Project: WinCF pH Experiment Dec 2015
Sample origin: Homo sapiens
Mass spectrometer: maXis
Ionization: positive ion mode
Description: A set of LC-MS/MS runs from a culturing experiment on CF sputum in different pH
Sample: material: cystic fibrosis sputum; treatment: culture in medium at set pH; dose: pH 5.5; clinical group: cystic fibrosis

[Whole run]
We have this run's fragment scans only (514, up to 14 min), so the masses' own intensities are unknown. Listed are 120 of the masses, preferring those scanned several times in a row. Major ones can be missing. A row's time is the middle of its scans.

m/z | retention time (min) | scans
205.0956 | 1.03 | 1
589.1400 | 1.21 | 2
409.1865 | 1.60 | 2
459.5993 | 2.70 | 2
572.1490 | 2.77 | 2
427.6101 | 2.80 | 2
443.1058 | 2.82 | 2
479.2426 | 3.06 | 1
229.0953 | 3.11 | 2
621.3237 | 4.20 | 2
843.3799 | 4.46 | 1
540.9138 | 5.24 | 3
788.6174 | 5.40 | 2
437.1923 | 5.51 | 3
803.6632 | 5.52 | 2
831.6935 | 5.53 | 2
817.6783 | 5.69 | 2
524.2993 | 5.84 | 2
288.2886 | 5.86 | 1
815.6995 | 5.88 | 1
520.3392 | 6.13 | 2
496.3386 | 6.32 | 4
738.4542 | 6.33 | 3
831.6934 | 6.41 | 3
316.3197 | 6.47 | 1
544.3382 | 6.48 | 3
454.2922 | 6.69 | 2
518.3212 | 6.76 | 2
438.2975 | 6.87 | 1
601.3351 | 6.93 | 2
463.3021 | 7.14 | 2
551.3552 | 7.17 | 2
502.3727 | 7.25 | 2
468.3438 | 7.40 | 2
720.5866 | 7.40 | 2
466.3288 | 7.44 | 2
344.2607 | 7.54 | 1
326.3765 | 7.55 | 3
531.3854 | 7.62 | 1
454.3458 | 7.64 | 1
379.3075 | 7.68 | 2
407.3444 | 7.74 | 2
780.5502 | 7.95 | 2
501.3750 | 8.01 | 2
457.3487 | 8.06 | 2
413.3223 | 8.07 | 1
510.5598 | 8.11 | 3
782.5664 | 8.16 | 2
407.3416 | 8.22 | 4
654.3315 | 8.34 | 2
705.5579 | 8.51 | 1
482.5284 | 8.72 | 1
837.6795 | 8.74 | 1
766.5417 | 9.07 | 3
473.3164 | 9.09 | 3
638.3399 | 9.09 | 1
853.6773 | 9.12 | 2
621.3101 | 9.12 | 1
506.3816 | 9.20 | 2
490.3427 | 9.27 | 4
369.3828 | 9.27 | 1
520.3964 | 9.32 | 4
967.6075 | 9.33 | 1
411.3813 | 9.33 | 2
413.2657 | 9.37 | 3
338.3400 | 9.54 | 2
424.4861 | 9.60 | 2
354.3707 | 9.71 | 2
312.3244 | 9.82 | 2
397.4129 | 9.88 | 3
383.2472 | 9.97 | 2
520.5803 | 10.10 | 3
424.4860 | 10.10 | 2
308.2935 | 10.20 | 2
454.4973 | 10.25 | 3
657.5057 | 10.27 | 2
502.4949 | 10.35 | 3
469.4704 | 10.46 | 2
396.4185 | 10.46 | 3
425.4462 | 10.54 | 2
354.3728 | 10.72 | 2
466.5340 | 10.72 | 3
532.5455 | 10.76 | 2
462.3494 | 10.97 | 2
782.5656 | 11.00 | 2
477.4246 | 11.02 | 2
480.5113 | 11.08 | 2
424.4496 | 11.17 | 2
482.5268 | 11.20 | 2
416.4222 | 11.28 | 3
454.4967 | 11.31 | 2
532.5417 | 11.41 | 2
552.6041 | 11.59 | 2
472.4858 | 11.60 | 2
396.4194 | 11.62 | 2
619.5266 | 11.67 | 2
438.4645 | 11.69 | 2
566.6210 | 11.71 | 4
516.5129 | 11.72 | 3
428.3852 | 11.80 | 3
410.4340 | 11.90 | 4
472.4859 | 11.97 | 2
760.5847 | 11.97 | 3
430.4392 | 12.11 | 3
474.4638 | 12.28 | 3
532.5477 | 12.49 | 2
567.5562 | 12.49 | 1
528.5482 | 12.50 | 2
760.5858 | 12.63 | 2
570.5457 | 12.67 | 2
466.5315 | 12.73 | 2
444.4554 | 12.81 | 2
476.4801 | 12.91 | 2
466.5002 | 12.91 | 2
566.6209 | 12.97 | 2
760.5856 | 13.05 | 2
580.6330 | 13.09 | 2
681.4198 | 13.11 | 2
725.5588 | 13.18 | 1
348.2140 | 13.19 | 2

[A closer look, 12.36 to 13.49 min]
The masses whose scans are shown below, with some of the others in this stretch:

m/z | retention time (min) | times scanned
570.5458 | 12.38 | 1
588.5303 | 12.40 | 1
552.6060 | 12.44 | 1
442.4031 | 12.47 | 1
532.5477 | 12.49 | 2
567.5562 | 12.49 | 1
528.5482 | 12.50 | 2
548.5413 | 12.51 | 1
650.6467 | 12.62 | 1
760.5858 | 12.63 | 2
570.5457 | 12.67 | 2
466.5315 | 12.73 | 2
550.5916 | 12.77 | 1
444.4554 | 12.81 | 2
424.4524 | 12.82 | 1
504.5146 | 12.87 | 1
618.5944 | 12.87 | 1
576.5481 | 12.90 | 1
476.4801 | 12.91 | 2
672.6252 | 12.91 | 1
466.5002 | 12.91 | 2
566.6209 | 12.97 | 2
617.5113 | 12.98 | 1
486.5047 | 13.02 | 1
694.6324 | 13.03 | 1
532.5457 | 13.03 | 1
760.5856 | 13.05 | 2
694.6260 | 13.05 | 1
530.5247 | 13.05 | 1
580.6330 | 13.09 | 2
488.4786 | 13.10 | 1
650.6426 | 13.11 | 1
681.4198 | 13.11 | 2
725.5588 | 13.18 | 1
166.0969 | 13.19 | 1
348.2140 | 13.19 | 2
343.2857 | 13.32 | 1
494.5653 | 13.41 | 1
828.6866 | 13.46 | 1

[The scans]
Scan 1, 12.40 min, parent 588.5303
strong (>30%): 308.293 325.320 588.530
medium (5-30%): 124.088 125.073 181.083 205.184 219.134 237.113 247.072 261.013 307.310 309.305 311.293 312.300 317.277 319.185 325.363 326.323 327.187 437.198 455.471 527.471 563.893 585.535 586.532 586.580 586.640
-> Composition C36H71NNaO3+; not identified further. Another ion of the same compound would help confirm this.

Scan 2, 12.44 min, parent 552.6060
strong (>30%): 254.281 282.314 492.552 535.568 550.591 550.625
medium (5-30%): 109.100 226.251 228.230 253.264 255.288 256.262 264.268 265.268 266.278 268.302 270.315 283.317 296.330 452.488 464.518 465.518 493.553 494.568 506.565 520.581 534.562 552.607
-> Ion formula probably C37H78NO+.

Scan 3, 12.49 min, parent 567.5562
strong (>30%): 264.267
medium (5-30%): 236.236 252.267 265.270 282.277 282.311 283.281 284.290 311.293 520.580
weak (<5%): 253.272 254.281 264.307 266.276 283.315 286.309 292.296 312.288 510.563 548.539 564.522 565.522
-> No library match. Candidate ion formulas, none certain: C39H71N2+ 0.14.

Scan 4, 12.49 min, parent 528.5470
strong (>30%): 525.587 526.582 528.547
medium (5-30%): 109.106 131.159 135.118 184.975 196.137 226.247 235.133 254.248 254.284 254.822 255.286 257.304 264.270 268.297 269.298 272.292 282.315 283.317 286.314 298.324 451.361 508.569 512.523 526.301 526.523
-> Ion formula probably C35H71NNa+. Another ion of the same compound would help confirm this. Much of the strong signal is not assigned to this ion.

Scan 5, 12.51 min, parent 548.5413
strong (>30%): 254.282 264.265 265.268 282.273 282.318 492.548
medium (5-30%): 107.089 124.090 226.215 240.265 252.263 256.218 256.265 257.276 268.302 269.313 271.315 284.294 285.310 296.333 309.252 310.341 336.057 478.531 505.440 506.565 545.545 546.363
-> Ion formula probably C36H70NO2+. This scan alone may not settle the call. Much of the strong signal is not assigned to this ion.

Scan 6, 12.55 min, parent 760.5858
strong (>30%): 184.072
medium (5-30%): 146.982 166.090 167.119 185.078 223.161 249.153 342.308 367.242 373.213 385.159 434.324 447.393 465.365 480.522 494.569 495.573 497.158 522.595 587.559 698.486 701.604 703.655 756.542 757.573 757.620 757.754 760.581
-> Probably PC 34:1, C42H82NO8P, as [M+H]+. This scan alone may not settle the call.
Annotated peaks: 184.072 C5H15NO4P+; 367.242 C28H31+; 447.393 C26H56O3P+; 522.595 C36H76N+; 587.559 C36H75O5+; 760.581 C42H83NO8P+ precursor

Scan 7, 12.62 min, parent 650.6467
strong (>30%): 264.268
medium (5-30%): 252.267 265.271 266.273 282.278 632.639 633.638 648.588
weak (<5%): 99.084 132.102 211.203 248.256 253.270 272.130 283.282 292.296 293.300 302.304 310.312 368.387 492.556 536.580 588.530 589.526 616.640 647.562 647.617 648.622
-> Likely formula C42H83NO3 ([M+H]+, ion C42H84NO3+). Likely class: Sphingolipids.
Annotated peaks: 252.267 C17H34N+; 264.268 C18H34N+; 282.278 C18H36NO+; 368.387 C24H50NO+

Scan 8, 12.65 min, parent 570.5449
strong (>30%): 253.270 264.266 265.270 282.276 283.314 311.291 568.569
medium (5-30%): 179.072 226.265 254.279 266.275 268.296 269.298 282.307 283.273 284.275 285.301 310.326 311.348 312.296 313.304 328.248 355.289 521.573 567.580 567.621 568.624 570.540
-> Ion formula probably C35H72NO4+. This scan alone may not settle the call. Much of the strong signal is not assigned to this ion.

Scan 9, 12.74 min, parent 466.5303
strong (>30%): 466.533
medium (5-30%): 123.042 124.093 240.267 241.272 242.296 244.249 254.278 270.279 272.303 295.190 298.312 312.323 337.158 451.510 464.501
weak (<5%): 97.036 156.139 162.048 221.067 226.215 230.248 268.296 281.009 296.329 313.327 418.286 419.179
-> Ion formula probably C32H68N+. This scan alone may not settle the call.

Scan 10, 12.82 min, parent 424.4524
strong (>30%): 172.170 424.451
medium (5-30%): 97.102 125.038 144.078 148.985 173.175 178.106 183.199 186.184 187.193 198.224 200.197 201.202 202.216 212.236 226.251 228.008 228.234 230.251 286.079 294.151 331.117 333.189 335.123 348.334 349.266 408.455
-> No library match. No confident formula. Fragments with one fitting formula: 172.170 C10H22NO+, 97.102 C7H13+.

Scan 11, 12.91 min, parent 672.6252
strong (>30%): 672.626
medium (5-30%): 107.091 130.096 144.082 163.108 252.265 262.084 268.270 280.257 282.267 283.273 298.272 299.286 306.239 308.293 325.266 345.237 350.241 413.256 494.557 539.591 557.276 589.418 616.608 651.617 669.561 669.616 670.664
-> Composition C42H83NNaO3+; not identified further. Another ion of the same compound would help confirm this. Much of the strong signal is not assigned to this ion.

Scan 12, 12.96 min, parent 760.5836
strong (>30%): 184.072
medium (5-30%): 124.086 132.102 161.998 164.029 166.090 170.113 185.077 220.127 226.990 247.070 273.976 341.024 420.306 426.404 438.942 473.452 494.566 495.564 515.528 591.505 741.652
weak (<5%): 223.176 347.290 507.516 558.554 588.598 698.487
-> Level 3: PC 34:1 | C42H82NO8P | [M+H]+.
Annotated peaks: 132.102 C6H14NO2+; 184.072 C5H15NO4P+; 473.452 C29H61O4+; 494.566 C34H72N+

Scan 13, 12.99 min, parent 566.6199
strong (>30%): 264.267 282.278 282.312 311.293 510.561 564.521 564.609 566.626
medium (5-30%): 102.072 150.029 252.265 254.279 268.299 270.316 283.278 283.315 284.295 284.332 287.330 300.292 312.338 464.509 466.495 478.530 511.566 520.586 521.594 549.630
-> Ion formula probably C38H80NO+. Much of the strong signal is not assigned to this ion.

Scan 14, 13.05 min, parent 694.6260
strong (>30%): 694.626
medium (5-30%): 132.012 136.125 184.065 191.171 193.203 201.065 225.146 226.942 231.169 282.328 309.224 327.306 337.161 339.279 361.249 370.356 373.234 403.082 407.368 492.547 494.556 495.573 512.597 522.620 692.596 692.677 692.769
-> Ion formula probably C43H84NO5+. This scan alone may not settle the call.

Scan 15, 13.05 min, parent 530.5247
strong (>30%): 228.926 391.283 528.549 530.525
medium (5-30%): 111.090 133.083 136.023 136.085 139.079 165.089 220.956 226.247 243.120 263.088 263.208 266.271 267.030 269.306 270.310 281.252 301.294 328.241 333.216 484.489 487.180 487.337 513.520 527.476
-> Ion formula probably C36H68NO+. This scan alone may not settle the call. Much of the strong signal is not assigned to this ion.

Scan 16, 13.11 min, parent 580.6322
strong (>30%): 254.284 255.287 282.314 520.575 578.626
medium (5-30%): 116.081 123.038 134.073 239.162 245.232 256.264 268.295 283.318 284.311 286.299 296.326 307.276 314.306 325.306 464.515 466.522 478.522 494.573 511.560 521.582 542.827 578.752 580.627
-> Ion formula probably C39H82NO+. This scan alone may not settle the call. Much of the strong signal is not assigned to this ion.

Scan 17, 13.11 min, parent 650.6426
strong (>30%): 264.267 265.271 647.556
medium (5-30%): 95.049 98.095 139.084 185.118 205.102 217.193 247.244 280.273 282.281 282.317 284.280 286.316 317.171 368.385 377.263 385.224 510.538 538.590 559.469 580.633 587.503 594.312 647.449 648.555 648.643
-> [M+H]+ of Cer 18:1;O2/24:0, C42H83NO3 (rule-based lipid annotation).
Annotated peaks: 95.049 C6H7O+; 217.193 C16H25+; 264.267 C18H34N+; 368.385 C24H50NO+; 538.590 C36H76NO+; 580.633 C39H82NO+ (loss of C3H2O2)

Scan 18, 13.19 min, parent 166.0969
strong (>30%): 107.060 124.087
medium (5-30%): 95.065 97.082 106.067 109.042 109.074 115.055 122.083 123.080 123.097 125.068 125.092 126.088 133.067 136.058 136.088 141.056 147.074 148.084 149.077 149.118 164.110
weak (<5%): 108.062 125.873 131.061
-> Likely formula C8H11N3O ([M+H]+, ion C8H12N3O+).
Candidates for C8H11N3O [M+H]+, with the chance of each: CC(=O)Nc1cc(C)cc(N)n1 (in silico) 0.04; CC(=O)Nc1c(N)cccc1N (in silico) 0.03; CC(=O)Nc1ccc(C)c(N)n1 (in silico) 0.03; something else 0.90
Annotated peaks: 107.060 C6H7N2+ (loss of C2H5NO); 109.074 C6H9N2+ (loss of C2H3NO); 124.087 C6H10N3+ (loss of C2H2O)

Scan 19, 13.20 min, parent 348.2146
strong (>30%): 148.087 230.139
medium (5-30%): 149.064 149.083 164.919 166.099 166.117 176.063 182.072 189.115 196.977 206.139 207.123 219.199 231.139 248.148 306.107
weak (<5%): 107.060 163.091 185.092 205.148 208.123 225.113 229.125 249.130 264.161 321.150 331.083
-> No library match. Candidate ion formulas, none certain: C20H30NO4+ 0.62. Assuming C20H30NO4+: fragments: 231.139 C15H19O2+, 230.139 C11H20NO4+, 206.139 C9H20NO4+.

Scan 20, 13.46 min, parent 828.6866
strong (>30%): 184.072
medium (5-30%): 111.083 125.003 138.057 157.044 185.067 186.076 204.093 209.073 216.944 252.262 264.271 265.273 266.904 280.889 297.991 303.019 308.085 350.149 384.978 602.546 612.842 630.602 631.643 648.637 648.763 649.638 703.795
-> Probably SM 42:3;O2, C47H91N2O6P, as [M+NH4]+. This scan alone may not settle the call.
Annotated peaks: 185.067 C4H14N2O4P+; 631.643 C42H83N2O+; 648.637 C41H82N3O2+

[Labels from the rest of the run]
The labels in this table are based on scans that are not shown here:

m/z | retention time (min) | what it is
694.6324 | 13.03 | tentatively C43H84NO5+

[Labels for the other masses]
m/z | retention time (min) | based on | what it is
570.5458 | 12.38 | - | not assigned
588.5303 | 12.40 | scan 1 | probably C36H71NNaO3+
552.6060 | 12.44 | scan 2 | tentatively C37H78NO+
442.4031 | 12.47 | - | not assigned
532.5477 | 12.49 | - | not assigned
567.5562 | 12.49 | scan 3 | not assigned
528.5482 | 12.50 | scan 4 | tentatively C35H71NNa+ (the spectrum may be mixed)
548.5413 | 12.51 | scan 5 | tentatively C36H70NO2+ (the spectrum may be mixed)
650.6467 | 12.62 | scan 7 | probably C42H83NO3 [M+H]+
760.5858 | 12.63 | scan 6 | likely PC 34:1, C42H82NO8P [M+H]+
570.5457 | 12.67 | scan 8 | tentatively C35H72NO4+ (the spectrum may be mixed)
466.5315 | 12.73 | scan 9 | tentatively C32H68N+
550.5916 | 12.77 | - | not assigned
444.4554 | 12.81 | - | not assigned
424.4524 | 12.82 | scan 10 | not assigned
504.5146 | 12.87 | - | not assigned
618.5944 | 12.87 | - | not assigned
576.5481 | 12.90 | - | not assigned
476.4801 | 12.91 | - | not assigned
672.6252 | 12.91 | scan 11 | probably C42H83NNaO3+ (the spectrum may be mixed)
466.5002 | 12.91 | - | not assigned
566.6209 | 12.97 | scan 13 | tentatively C38H80NO+ (the spectrum may be mixed)
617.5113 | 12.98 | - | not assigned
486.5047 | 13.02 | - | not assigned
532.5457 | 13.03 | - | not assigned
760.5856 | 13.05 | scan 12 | PC 34:1, C42H82NO8P [M+H]+
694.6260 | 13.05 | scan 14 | tentatively C43H84NO5+
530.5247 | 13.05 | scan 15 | tentatively C36H68NO+ (the spectrum may be mixed)
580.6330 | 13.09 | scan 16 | tentatively C39H82NO+ (the spectrum may be mixed)
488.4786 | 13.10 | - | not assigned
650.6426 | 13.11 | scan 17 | Cer 18:1;O2/24:0, C42H83NO3 [M+H]+
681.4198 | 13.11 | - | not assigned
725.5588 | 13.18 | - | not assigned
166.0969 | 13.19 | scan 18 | probably C8H11N3O [M+H]+
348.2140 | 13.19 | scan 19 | not assigned
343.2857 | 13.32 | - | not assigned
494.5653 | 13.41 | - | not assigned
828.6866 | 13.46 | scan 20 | likely SM 42:3;O2, C47H91N2O6P [M+NH4]+